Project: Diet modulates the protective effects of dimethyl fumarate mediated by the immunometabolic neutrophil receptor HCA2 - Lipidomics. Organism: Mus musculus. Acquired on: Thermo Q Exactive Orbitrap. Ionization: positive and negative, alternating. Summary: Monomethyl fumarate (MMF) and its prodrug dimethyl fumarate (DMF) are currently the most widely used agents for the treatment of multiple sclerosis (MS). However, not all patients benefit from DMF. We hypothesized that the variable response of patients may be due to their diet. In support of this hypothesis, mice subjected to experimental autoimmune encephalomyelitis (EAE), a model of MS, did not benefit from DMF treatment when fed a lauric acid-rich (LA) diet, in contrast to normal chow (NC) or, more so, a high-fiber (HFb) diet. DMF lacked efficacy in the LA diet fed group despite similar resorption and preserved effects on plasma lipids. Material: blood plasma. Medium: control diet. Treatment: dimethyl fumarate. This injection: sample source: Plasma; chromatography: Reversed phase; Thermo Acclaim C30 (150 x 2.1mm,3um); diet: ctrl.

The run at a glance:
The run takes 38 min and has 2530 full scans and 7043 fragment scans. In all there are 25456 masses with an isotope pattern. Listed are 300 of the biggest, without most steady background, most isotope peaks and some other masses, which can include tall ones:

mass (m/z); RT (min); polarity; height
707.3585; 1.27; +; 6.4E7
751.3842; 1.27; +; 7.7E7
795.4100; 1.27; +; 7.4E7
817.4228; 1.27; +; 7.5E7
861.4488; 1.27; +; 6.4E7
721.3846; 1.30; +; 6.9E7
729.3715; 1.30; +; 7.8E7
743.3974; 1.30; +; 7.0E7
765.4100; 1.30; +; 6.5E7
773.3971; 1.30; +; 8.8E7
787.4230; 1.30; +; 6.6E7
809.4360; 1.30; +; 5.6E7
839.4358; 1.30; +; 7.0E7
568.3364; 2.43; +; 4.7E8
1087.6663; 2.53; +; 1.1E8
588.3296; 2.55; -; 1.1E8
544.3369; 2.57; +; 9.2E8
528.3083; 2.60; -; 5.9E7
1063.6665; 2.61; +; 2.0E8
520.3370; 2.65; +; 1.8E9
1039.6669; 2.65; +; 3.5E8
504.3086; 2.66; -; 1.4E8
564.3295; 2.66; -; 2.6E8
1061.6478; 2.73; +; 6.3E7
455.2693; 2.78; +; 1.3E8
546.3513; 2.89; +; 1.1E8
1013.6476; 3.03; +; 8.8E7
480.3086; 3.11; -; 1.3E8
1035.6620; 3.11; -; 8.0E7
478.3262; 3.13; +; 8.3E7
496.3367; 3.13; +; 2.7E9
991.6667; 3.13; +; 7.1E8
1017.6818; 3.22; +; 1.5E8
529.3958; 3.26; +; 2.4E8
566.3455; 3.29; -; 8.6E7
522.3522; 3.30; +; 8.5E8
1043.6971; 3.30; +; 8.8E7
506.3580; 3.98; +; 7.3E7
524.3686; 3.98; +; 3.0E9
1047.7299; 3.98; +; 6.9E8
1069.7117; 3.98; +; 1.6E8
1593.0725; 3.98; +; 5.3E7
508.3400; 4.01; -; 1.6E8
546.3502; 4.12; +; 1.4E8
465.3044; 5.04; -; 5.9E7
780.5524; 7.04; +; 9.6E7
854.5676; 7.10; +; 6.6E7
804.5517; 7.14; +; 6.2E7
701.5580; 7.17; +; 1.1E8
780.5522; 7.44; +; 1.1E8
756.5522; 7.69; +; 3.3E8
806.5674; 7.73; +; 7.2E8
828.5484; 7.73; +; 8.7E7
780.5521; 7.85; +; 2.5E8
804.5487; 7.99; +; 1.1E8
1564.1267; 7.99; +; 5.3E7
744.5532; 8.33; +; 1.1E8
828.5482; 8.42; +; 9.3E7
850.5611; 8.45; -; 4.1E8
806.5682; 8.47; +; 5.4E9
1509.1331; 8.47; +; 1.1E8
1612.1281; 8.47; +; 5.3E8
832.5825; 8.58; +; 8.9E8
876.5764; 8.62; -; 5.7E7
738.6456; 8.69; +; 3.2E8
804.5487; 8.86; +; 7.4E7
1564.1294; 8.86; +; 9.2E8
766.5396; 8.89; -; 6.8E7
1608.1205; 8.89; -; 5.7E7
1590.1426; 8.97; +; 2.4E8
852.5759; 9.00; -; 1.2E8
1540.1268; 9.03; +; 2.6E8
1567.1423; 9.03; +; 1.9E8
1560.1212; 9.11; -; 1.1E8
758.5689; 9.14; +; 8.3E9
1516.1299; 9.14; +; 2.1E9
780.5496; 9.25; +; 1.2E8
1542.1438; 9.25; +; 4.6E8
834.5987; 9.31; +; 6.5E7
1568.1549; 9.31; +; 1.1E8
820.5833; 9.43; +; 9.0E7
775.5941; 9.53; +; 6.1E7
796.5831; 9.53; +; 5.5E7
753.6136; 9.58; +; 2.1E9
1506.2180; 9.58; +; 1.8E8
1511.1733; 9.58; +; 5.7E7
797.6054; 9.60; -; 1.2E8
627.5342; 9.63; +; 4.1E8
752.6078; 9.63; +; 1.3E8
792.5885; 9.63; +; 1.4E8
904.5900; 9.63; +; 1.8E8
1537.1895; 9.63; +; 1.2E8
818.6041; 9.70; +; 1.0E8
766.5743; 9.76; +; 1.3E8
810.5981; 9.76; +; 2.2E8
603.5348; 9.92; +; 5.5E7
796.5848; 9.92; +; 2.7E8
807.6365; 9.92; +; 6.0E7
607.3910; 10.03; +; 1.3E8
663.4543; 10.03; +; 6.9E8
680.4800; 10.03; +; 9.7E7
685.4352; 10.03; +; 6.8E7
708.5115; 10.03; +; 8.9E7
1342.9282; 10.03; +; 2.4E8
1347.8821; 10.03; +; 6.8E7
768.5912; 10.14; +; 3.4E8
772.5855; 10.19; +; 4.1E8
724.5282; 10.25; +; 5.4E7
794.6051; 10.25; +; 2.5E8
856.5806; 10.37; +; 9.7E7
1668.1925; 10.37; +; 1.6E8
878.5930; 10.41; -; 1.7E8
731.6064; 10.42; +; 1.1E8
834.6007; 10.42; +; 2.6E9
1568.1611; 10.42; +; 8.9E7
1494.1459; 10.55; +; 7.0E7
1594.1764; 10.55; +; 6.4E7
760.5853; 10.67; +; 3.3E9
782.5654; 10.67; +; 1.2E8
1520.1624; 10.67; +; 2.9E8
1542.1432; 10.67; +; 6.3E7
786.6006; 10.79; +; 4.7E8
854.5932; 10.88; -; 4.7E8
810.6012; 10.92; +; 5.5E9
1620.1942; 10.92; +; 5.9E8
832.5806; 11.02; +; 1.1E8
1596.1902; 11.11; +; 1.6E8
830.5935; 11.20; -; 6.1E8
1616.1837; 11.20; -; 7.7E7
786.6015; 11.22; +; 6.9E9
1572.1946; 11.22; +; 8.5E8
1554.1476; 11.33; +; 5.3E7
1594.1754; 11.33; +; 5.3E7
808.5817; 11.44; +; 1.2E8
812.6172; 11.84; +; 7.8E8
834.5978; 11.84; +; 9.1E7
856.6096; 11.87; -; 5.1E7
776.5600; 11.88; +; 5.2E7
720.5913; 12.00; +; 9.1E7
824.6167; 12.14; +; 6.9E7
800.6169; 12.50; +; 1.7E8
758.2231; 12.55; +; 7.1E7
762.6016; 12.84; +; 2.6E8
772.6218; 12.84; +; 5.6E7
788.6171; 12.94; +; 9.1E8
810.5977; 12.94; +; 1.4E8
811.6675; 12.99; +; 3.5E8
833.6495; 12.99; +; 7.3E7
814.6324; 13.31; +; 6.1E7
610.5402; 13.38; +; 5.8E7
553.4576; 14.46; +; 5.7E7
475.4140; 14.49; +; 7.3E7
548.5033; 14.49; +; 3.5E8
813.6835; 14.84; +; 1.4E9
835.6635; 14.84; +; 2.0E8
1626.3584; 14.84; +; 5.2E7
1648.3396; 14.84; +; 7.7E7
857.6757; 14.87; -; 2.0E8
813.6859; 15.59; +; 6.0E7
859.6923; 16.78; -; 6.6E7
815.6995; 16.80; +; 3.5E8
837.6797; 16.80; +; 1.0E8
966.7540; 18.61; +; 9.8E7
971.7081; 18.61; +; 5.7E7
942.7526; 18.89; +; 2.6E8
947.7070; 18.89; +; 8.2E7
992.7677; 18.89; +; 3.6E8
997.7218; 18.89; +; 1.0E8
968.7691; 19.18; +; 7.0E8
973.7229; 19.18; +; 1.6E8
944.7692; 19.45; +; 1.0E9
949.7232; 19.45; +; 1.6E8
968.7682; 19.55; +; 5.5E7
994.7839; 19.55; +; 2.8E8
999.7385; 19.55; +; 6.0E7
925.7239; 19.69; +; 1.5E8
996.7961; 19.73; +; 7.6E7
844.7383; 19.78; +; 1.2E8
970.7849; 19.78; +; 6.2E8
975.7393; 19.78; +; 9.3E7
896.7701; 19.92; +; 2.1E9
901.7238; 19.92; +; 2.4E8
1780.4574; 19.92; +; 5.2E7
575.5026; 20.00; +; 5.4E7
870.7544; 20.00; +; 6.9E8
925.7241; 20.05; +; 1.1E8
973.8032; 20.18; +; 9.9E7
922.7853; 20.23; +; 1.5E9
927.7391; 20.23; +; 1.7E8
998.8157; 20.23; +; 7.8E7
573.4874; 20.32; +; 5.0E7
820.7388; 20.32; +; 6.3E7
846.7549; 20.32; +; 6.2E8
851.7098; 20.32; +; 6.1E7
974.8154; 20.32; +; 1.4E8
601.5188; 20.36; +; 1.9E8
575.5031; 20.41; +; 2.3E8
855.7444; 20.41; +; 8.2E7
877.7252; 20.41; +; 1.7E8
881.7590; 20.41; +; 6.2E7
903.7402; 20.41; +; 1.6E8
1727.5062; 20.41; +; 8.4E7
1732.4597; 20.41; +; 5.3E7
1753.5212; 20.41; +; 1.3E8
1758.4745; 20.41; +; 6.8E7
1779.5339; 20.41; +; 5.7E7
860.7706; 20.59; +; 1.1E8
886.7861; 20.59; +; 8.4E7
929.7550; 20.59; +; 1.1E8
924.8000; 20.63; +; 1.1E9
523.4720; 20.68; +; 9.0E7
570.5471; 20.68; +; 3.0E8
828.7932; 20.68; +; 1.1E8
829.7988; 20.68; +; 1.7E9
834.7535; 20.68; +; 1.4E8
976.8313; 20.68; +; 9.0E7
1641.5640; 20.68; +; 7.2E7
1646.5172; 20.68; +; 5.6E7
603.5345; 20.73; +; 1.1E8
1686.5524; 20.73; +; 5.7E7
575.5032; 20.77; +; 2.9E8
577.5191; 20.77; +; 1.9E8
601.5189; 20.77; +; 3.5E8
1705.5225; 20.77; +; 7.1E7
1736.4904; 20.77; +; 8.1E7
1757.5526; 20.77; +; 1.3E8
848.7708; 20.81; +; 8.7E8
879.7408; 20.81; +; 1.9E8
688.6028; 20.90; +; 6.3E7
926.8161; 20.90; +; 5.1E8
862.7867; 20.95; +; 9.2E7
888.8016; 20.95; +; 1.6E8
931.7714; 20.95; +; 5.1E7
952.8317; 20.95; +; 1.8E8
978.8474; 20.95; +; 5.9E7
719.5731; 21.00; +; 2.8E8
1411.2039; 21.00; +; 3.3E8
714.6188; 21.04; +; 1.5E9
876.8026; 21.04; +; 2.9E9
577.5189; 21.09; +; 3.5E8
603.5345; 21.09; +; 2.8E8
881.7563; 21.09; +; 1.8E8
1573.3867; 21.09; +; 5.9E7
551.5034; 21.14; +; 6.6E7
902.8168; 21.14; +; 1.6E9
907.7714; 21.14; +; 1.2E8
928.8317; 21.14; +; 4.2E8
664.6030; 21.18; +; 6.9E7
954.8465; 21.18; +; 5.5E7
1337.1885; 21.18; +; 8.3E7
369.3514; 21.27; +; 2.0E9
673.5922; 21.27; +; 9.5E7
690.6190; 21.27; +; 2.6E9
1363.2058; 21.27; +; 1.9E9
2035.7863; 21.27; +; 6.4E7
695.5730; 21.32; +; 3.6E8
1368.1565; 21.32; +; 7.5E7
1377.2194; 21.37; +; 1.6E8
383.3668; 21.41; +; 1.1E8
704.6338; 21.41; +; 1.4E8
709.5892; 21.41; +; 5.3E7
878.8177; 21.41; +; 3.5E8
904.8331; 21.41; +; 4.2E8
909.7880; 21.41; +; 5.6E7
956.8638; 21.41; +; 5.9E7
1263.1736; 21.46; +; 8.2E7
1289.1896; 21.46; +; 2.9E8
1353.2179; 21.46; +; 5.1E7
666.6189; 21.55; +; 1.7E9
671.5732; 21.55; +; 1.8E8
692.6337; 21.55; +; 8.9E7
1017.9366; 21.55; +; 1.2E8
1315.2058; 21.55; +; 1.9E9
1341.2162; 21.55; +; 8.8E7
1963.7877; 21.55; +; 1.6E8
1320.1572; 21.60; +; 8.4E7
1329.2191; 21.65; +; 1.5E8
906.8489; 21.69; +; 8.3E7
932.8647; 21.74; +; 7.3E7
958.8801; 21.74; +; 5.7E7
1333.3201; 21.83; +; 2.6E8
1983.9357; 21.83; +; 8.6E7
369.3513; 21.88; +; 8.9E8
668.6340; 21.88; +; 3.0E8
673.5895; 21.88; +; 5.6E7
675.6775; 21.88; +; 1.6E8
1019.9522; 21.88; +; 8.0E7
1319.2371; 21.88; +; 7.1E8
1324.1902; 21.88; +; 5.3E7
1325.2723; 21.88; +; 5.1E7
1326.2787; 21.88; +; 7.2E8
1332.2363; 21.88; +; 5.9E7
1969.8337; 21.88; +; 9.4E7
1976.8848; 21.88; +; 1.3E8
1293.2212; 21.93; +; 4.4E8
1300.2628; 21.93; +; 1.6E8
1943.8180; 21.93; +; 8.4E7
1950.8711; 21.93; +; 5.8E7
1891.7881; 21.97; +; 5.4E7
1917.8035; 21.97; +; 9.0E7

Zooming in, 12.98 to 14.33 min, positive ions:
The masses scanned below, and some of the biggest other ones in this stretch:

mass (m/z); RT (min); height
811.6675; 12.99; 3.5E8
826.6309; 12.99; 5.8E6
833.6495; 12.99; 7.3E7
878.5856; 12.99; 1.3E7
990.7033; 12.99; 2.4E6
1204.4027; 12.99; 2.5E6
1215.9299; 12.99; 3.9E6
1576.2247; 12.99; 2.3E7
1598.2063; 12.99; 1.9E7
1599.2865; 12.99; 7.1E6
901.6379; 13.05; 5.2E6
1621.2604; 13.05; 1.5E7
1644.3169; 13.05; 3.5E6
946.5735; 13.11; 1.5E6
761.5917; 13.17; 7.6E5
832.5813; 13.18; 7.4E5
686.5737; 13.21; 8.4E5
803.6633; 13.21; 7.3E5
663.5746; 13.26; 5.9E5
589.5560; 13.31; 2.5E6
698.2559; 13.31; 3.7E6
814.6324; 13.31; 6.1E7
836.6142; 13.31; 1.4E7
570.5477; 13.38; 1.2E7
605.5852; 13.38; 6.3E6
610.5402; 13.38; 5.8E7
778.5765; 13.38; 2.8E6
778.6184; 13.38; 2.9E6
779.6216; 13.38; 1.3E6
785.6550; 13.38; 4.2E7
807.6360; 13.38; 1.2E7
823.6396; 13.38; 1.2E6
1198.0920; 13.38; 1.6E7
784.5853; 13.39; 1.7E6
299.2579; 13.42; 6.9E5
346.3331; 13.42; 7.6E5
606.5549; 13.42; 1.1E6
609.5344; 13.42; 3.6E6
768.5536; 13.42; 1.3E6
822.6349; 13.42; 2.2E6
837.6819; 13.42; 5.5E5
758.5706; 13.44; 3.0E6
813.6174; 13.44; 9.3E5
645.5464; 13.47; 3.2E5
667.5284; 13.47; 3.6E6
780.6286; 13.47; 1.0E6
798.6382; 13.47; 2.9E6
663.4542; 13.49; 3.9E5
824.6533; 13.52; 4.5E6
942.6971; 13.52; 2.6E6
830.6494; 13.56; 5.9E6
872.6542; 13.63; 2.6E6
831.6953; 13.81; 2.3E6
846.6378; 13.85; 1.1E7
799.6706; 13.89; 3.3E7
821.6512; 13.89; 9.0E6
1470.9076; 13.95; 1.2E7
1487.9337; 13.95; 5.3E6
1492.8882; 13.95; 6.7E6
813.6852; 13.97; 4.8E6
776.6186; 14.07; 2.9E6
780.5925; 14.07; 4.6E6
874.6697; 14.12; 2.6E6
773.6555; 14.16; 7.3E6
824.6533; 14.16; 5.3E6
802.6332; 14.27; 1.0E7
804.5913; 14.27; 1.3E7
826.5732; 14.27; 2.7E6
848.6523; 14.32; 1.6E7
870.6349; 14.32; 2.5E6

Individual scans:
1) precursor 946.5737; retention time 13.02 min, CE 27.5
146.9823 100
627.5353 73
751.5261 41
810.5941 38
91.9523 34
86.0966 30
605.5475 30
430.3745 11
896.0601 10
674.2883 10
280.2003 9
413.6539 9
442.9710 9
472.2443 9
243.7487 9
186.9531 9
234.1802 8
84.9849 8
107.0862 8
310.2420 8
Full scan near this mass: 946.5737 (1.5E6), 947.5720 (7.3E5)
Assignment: Fragments with one fitting formula: 107.0862 C8H11+, 86.0966 C5H12N+. Often a marker: 86.0966 (leucine or isoleucine immonium); isomers are possible.

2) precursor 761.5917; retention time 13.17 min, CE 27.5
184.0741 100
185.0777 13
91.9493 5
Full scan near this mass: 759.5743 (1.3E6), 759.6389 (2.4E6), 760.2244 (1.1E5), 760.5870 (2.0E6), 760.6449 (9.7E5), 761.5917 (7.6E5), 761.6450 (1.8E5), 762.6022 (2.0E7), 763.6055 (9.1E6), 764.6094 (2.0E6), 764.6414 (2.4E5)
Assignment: Likely the lipid PC 34:1 (C42H82NO8P, [M+H]+). The selected precursor is its M+1 isotope peak.

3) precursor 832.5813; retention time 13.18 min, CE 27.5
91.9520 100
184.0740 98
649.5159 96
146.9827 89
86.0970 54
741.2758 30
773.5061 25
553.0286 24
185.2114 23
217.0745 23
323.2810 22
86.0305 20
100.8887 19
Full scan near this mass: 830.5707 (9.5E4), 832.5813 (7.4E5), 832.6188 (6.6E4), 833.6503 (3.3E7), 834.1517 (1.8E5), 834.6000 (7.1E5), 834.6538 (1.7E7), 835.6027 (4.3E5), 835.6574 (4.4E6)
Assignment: The ion is C46H84NNaO8P+. Likely class: Glycerophospholipids. This scan alone may not settle the call.
Peaks: m/z 773.5061 C43H75NaO8P+ (C3H9N lost); m/z 146.9827 C2H5NaO4P+; m/z 86.0970 C5H12N+

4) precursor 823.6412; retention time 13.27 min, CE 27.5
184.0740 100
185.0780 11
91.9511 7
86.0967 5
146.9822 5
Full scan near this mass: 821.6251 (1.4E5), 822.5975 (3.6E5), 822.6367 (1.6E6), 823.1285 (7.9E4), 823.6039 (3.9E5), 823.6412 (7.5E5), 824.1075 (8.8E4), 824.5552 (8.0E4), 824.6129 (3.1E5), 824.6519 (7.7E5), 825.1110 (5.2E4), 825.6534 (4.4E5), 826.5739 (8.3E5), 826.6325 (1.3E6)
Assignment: Likely the lipid PC O-40:5 (C48H88NO7P, [M+H]+). The selected precursor is its M+1 isotope peak.

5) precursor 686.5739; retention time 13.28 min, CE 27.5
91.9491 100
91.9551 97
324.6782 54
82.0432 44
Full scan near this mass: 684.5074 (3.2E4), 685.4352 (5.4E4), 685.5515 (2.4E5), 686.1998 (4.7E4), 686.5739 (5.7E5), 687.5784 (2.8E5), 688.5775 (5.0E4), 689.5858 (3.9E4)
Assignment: Reads as inorganic or metal-containing ion.

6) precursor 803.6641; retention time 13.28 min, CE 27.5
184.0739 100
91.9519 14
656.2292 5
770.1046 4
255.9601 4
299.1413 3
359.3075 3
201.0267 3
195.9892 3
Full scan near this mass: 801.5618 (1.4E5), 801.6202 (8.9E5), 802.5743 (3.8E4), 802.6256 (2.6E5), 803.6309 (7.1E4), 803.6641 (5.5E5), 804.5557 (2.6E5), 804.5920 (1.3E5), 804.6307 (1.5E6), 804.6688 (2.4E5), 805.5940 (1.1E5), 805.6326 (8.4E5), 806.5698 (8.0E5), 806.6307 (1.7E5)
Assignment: Likely formula C45H91N2O7P ([M+H]+, ion C45H92N2O7P+).
Peaks: m/z 184.0739 C5H15NO4P+

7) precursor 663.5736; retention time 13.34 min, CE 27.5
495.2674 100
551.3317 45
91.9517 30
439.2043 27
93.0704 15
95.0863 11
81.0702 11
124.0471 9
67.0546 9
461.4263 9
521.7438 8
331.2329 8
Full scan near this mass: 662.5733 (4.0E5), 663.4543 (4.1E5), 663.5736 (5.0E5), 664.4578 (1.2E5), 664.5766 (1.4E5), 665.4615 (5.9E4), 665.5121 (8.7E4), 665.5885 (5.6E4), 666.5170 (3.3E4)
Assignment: Fragments with one fitting formula: 95.0863 C7H11+, 93.0704 C7H9+, 81.0702 C6H9+, 67.0546 C5H7+.

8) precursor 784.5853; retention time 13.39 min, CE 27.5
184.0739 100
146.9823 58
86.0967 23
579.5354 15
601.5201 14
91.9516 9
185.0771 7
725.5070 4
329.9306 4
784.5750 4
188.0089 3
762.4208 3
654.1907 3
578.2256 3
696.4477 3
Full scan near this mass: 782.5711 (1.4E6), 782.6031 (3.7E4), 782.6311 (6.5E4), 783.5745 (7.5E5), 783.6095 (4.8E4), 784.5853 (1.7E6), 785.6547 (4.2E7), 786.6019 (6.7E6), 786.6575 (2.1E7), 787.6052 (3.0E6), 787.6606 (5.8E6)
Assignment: Ion formula probably C42H84NNaO8P+. Likely class: Glycerophospholipids. Another ion of the same compound would help confirm this.
Peaks: m/z 725.5070 C39H75NaO8P+ (C3H9N lost); m/z 146.9823 C2H5NaO4P+; m/z 86.0967 C5H12N+

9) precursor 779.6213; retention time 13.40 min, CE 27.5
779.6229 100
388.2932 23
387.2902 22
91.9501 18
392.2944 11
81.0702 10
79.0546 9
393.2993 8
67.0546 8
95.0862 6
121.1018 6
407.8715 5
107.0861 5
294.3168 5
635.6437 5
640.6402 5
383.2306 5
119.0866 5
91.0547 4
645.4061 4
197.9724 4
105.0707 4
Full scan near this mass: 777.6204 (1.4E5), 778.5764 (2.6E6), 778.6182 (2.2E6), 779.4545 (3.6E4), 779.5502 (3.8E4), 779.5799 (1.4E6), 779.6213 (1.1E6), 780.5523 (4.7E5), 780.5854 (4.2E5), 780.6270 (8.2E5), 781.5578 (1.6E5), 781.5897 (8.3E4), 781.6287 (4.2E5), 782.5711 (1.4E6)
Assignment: Fragments with one fitting formula: 121.1018 C9H13+, 119.0866 C9H11+, 107.0861 C8H11+, 105.0707 C8H9+, 95.0862 C7H11+, 91.0547 C7H7+, 81.0702 C6H9+, 79.0546 C6H7+, 67.0546 C5H7+. Often a marker: 91.0547 (benzyl or tropylium); isomers are possible. The spectrum may be mixed.

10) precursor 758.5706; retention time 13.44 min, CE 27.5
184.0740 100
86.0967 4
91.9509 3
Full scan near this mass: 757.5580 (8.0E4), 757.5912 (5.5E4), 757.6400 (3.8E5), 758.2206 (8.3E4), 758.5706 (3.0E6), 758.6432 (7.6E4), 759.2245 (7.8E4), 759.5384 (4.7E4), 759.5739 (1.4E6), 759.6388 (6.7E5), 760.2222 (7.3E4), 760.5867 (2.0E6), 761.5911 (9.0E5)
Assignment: Likely formula C42H80NO8P ([M+H]+, ion C42H81NO8P+). Likely class: Glycerophospholipids.
Peaks: m/z 184.0740 C5H15NO4P+

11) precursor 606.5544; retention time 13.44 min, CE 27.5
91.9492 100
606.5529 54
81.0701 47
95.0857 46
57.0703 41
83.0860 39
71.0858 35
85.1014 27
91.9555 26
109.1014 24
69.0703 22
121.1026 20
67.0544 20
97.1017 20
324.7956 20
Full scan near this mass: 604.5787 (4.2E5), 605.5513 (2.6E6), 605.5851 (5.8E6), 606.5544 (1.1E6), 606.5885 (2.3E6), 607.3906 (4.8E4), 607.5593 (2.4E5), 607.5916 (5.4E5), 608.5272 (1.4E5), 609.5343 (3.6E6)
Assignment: Ion formula probably C39H73O4+. The selected precursor is its M+1 isotope peak. The spectrum may be mixed.

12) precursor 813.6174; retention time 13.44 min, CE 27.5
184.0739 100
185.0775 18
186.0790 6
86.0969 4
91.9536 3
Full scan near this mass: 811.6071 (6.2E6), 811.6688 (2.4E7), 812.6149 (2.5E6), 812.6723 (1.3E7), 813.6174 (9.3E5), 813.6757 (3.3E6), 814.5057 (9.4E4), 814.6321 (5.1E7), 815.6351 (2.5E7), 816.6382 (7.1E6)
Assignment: Lipid PC 38:3 (C46H86NO8P, [M+H]+); chains and positions are not fixed. The selected precursor is its M+1 isotope peak. The spectrum may be mixed.

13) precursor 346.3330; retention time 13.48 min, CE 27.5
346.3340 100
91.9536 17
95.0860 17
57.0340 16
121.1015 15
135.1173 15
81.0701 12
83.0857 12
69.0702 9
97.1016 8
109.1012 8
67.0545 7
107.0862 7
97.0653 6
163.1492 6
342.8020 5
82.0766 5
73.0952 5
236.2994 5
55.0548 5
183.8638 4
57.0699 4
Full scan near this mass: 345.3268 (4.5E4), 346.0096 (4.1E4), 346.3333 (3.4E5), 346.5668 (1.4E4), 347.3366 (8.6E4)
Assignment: Fragments with one fitting formula: 135.1173 C10H15+, 121.1015 C9H13+, 109.1012 C8H13+, 107.0862 C8H11+, 97.1016 C7H13+, 95.0860 C7H11+, 83.0857 C6H11+, 81.0701 C6H9+, 69.0702 C5H9+, 67.0545 C5H7+, 57.0699 C4H9+, 57.0340 C3H5O+, 55.0548 C4H7+.

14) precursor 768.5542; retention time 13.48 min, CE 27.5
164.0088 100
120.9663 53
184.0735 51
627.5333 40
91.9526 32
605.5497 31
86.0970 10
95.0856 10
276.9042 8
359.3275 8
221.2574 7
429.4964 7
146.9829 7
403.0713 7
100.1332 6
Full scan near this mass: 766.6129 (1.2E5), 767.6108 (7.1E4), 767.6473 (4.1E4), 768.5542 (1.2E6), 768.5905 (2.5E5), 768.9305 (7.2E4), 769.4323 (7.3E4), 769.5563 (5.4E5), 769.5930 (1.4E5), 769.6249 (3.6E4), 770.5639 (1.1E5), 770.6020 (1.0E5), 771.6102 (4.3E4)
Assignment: Ion formula probably C43H79NO8P+. This scan alone may not settle the call.

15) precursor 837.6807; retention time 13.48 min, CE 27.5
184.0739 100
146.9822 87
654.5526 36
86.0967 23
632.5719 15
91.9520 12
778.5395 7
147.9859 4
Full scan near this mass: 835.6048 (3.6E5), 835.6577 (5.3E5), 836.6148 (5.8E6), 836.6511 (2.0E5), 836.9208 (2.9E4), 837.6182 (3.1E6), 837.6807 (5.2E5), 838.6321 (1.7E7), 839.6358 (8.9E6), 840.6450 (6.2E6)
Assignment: Ion formula probably C47H95N2NaO6P+. The spectrum may be mixed.
Peaks: m/z 146.9822 C2H5NaO4P+; m/z 86.0967 C5H12N+

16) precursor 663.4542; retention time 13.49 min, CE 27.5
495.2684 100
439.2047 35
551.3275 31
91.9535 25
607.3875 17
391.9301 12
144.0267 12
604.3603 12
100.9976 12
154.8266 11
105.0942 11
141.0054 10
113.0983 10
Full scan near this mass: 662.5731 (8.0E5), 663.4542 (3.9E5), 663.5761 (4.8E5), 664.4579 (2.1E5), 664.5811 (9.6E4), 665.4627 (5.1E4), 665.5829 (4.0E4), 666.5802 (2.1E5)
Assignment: [M+H]+ of C42H63O4P; best candidate, uncertain: Tris(2,4-di-tert-butylphenyl)phosphate, CC(C)(C)c1ccc(OP(=O)(Oc2ccc(C(C)(C)C)cc2C(C)(C)C)Oc2ccc(C(C)(C)C)cc2C(C)(C)C)c(C(C)(C)C)c1. This scan alone may not settle the call. The spectrum may be mixed.
Possible structures for C42H63O4P [M+H]+ (probability): Tris(2,4-di-tert-butylphenyl)phosphate, CC(C)(C)c1ccc(OP(=O)(Oc2ccc(C(C)(C)C)cc2C(C)(C)C)Oc2ccc(C(C)(C)C)cc2C(C)(C)C)c(C(C)(C)C)c1 64%; tris(3,5-ditert-butylphenyl) phosphate, CC(C)(C)c1cc(OP(=O)(Oc2cc(C(C)(C)C)cc(C(C)(C)C)c2)Oc2cc(C(C)(C)C)cc(C(C)(C)C)c2)cc(C(C)(C)C)c1 6%; other 30%
Peaks: m/z 551.3275 C34H48O4P+ (C8H16 lost); m/z 495.2684 C30H40O4P+ (C12H24 lost); m/z 439.2047 C26H32O4P+

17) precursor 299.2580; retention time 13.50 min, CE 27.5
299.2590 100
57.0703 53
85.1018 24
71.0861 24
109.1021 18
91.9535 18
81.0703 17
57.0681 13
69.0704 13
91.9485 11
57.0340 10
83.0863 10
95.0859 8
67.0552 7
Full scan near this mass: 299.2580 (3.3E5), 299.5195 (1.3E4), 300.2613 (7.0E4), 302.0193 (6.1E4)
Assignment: Likely the lipid MG 15:0 (C18H36O4, [M+H-H2O]+).
Peaks: m/z 299.2590 C18H35O3+ (precursor); m/z 109.1021 C8H13+ (C10H22O3 lost); m/z 95.0859 C7H11+; m/z 85.1018 C6H13+; m/z 83.0863 C6H11+; m/z 81.0703 C6H9+; m/z 71.0861 C5H11+; m/z 69.0704 C5H9+; m/z 67.0552 C5H7+; m/z 57.0703 C4H9+; m/z 57.0340 C3H5O+

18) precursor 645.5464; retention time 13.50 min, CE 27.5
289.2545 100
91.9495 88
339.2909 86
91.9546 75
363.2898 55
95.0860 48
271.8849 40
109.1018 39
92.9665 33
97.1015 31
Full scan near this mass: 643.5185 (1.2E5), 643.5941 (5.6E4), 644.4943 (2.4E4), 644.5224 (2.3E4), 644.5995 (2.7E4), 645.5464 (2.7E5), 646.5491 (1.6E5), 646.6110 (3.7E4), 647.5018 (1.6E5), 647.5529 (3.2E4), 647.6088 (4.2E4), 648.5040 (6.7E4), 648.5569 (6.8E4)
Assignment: Likely formula C41H72O5 ([M+H]+, ion C41H73O5+).
Peaks: m/z 363.2898 C23H39O3+; m/z 339.2909 C21H39O3+; m/z 289.2545 C20H33O+; m/z 109.1018 C8H13+; m/z 97.1015 C7H13+; m/z 95.0860 C7H11+

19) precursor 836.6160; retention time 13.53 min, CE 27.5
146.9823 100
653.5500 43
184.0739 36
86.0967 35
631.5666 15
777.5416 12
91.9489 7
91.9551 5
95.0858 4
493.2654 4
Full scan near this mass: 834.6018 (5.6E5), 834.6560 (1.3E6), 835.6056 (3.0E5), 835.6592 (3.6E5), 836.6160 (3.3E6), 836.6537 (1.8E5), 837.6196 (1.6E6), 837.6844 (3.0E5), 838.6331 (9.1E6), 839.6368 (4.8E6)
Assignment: Likely formula C46H88NO8P ([M+Na]+, ion C46H88NNaO8P+). Likely class: Glycerophospholipids.
Peaks: m/z 777.5416 C43H79NaO8P+ (C3H9N lost); m/z 146.9823 C2H5NaO4P+; m/z 95.0858 C7H11+; m/z 86.0967 C5H12N+

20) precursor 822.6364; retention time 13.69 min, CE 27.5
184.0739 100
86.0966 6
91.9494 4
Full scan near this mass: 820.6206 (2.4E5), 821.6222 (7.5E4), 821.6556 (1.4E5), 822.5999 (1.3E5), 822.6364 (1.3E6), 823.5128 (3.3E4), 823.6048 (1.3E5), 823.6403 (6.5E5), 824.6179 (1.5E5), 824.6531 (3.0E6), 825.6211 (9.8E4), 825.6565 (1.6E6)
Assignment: Likely the lipid PC O-40:5 (C48H88NO7P, [M+H]+).
Peaks: m/z 184.0739 C5H15NO4P+; m/z 86.0966 C5H12N+

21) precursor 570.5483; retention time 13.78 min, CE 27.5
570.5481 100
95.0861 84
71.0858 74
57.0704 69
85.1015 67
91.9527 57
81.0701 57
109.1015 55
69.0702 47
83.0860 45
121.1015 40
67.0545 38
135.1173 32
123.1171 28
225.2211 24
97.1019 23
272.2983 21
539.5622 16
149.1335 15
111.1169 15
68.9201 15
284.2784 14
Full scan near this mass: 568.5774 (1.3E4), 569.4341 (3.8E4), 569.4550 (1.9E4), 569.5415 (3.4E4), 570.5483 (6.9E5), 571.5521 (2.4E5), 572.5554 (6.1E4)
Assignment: Fragments with one fitting formula: 149.1335 C11H17+, 135.1173 C10H15+, 123.1171 C9H15+, 121.1015 C9H13+, 111.1169 C8H15+, 109.1015 C8H13+, 97.1019 C7H13+, 95.0861 C7H11+, 85.1015 C6H13+, 83.0860 C6H11+, 81.0701 C6H9+, 71.0858 C5H11+, 69.0702 C5H9+, 67.0545 C5H7+, 57.0704 C4H9+. Formula candidates: C35H72NO4+ 0.42.

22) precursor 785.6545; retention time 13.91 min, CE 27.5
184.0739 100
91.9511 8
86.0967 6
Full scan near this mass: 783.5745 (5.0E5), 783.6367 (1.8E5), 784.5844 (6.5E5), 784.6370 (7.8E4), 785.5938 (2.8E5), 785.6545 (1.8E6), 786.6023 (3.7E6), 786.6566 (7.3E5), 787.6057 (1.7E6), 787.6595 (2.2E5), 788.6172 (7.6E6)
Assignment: SM 40:2;O2, C45H89N2O6P, [M+H]+; sphingomyelin by its class-specific fragments.
Peaks: m/z 184.0739 C5H15NO4P+; m/z 86.0967 C5H12N+

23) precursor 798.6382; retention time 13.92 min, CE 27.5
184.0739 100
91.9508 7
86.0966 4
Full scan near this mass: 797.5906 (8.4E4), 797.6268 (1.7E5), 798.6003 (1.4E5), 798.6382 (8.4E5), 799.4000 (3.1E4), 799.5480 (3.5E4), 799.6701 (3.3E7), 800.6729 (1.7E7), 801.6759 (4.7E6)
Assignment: Likely formula C46H88NO7P ([M+H]+, ion C46H89NO7P+).
Peaks: m/z 184.0739 C5H15NO4P+; m/z 86.0966 C5H12N+

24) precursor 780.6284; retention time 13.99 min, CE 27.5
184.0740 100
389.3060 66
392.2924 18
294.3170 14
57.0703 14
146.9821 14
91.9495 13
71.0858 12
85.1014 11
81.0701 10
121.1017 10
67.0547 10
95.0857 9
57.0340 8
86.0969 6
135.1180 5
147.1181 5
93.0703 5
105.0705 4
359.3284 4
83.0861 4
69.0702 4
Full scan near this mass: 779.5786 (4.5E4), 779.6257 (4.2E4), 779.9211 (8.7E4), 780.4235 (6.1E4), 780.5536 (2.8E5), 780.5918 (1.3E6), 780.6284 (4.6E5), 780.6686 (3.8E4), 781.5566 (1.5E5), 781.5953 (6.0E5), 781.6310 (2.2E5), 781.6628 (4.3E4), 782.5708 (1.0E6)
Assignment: A weak lead: PC O-38:3, C46H88NO7P, [M+H-H2O]+. Another ion of the same compound would help confirm this. The spectrum may be mixed.
Peaks: m/z 392.2924 C20H43NO4P+; m/z 389.3060 C25H41O3+; m/z 294.3170 C20H40N+; m/z 184.0740 C5H15NO4P+; m/z 147.1181 C11H15+; m/z 135.1180 C10H15+; m/z 121.1017 C9H13+; m/z 105.0705 C8H9+; m/z 95.0857 C7H11+; m/z 93.0703 C7H9+; m/z 86.0969 C5H12N+; m/z 85.1014 C6H13+; m/z 83.0861 C6H11+; m/z 81.0701 C6H9+; m/z 71.0858 C5H11+; m/z 69.0702 C5H9+; m/z 67.0547 C5H7+; m/z 57.0703 C4H9+; m/z 57.0340 C3H5O+

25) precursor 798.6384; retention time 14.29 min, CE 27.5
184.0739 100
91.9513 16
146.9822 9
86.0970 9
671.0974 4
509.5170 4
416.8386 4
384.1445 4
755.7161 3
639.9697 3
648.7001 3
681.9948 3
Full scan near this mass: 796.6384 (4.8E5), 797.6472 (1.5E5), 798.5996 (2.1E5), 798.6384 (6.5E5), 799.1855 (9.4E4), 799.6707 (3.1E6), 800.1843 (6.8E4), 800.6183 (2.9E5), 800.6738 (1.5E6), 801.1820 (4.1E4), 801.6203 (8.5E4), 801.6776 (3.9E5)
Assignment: Likely formula C46H88NO7P ([M+H]+, ion C46H89NO7P+).
Peaks: m/z 184.0739 C5H15NO4P+; m/z 86.0970 C5H12N+

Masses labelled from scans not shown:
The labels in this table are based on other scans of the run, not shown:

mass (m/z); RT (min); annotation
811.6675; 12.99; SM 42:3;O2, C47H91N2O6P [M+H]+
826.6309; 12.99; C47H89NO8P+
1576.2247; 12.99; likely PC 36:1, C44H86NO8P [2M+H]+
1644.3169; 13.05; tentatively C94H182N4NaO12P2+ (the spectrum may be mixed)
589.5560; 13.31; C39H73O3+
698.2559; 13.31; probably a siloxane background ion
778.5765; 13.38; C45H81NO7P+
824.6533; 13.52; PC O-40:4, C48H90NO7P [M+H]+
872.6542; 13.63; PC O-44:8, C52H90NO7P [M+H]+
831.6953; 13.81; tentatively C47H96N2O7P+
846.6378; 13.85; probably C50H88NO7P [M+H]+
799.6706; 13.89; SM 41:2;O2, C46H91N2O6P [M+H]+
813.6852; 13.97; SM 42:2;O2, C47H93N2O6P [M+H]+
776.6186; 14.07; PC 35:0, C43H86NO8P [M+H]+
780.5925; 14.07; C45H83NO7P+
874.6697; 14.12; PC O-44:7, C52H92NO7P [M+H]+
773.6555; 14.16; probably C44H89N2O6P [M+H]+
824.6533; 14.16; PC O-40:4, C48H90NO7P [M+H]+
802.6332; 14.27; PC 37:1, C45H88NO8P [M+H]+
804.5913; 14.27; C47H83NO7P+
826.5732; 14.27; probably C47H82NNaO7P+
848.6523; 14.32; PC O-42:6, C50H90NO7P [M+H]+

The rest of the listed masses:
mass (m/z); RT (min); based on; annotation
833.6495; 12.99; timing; probably [M+Na]+ of the molecule that gives 811.6675 (SM 42:3;O2)
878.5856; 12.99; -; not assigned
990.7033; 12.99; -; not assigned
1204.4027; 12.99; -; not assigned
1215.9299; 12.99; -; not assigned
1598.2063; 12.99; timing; probably [2M+Na]+ of the molecule that gives 1576.2247 (likely PC 36:1)
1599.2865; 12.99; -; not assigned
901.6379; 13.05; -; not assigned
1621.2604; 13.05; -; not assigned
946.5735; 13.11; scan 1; not assigned
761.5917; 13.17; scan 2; perhaps an isotope peak of C42H83NO8P+
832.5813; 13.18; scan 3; probably C46H84NNaO8P+
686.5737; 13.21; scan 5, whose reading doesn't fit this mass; not assigned
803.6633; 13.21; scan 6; probably C45H91N2O7P [M+H]+
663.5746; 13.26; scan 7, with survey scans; probably an isotope peak of 662.5734
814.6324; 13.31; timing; probably [M+H]+ of the molecule that gives 836.6142 (C46H88NO8P)
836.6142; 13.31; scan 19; probably C46H88NO8P [M+Na]+
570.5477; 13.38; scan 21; not assigned
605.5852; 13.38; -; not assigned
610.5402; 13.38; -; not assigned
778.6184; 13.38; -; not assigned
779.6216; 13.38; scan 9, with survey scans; probably an isotope peak of 778.6184
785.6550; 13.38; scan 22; SM 40:2;O2, C45H89N2O6P [M+H]+
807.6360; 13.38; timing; probably [M+Na]+ of the molecule that gives 785.6550 (SM 40:2;O2)
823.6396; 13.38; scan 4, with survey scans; probably an isotope peak of 822.6349
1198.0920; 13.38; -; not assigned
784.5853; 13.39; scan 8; tentatively C42H84NNaO8P+
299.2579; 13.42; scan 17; likely MG 15:0, C18H36O4 [M+H-H2O]+
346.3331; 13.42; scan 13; not assigned
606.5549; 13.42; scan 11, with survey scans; probably an isotope peak of 605.5516
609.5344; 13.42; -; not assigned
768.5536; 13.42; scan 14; tentatively C43H79NO8P+
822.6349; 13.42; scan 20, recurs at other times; likely PC O-40:5, C48H88NO7P [M+H]+ (perhaps background, or a peak's tail)
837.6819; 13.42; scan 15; tentatively C47H95N2NaO6P+ (the spectrum may be mixed)
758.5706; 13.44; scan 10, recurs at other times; probably C42H80NO8P [M+H]+ (perhaps background, or a peak's tail)
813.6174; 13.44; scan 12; perhaps an isotope peak of C46H87NO8P+
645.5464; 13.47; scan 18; probably C41H72O5 [M+H]+
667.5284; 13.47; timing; probably [M+Na]+ of the molecule that gives 645.5464 (C41H72O5)
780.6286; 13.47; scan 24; tentatively PC O-38:3, C46H88NO7P [M+H-H2O]+ (the spectrum may be mixed)
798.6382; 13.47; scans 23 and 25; probably C46H88NO7P [M+H]+
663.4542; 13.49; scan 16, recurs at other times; tentatively Tris(2,4-di-tert-butylphenyl)phosphate, C42H63O4P [M+H]+ (the spectrum may be mixed), usually a lab contaminant (perhaps background, or a peak's tail)
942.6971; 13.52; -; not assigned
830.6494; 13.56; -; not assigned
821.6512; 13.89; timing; probably [M+Na]+ of the molecule that gives 799.6706 (SM 41:2;O2)
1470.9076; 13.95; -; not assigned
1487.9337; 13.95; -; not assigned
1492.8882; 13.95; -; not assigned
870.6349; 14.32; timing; probably [M+Na]+ of the molecule that gives 848.6523 (PC O-42:6)

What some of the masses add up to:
- At 12.99 min, 2 masses probably come from one molecule, SM 42:3;O2 (C47H91N2O6P): 811.6675 [M+H]+ and 833.6495 [M+Na]+.
- At 12.99 min, 2 masses probably come from one molecule, likely PC 36:1 (C44H86NO8P): 1576.2247 [2M+H]+ and 1598.2063 [2M+Na]+.
- At 13.31 min, 2 masses probably come from one molecule, C46H88NO8P: 836.6142 [M+Na]+ and 814.6324 [M+H]+.
- At 13.38 min, 2 masses probably come from one molecule, SM 40:2;O2 (C45H89N2O6P): 785.6550 [M+H]+ and 807.6360 [M+Na]+.
- At 13.47 min, 2 masses probably come from one molecule, C41H72O5: 645.5464 [M+H]+ and 667.5284 [M+Na]+.
- At 13.89 min, 2 masses probably come from one molecule, SM 41:2;O2 (C46H91N2O6P): 799.6706 [M+H]+ and 821.6512 [M+Na]+.
- At 14.32 min, 2 masses probably come from one molecule, PC O-42:6 (C50H90NO7P): 848.6523 [M+H]+ and 870.6349 [M+Na]+.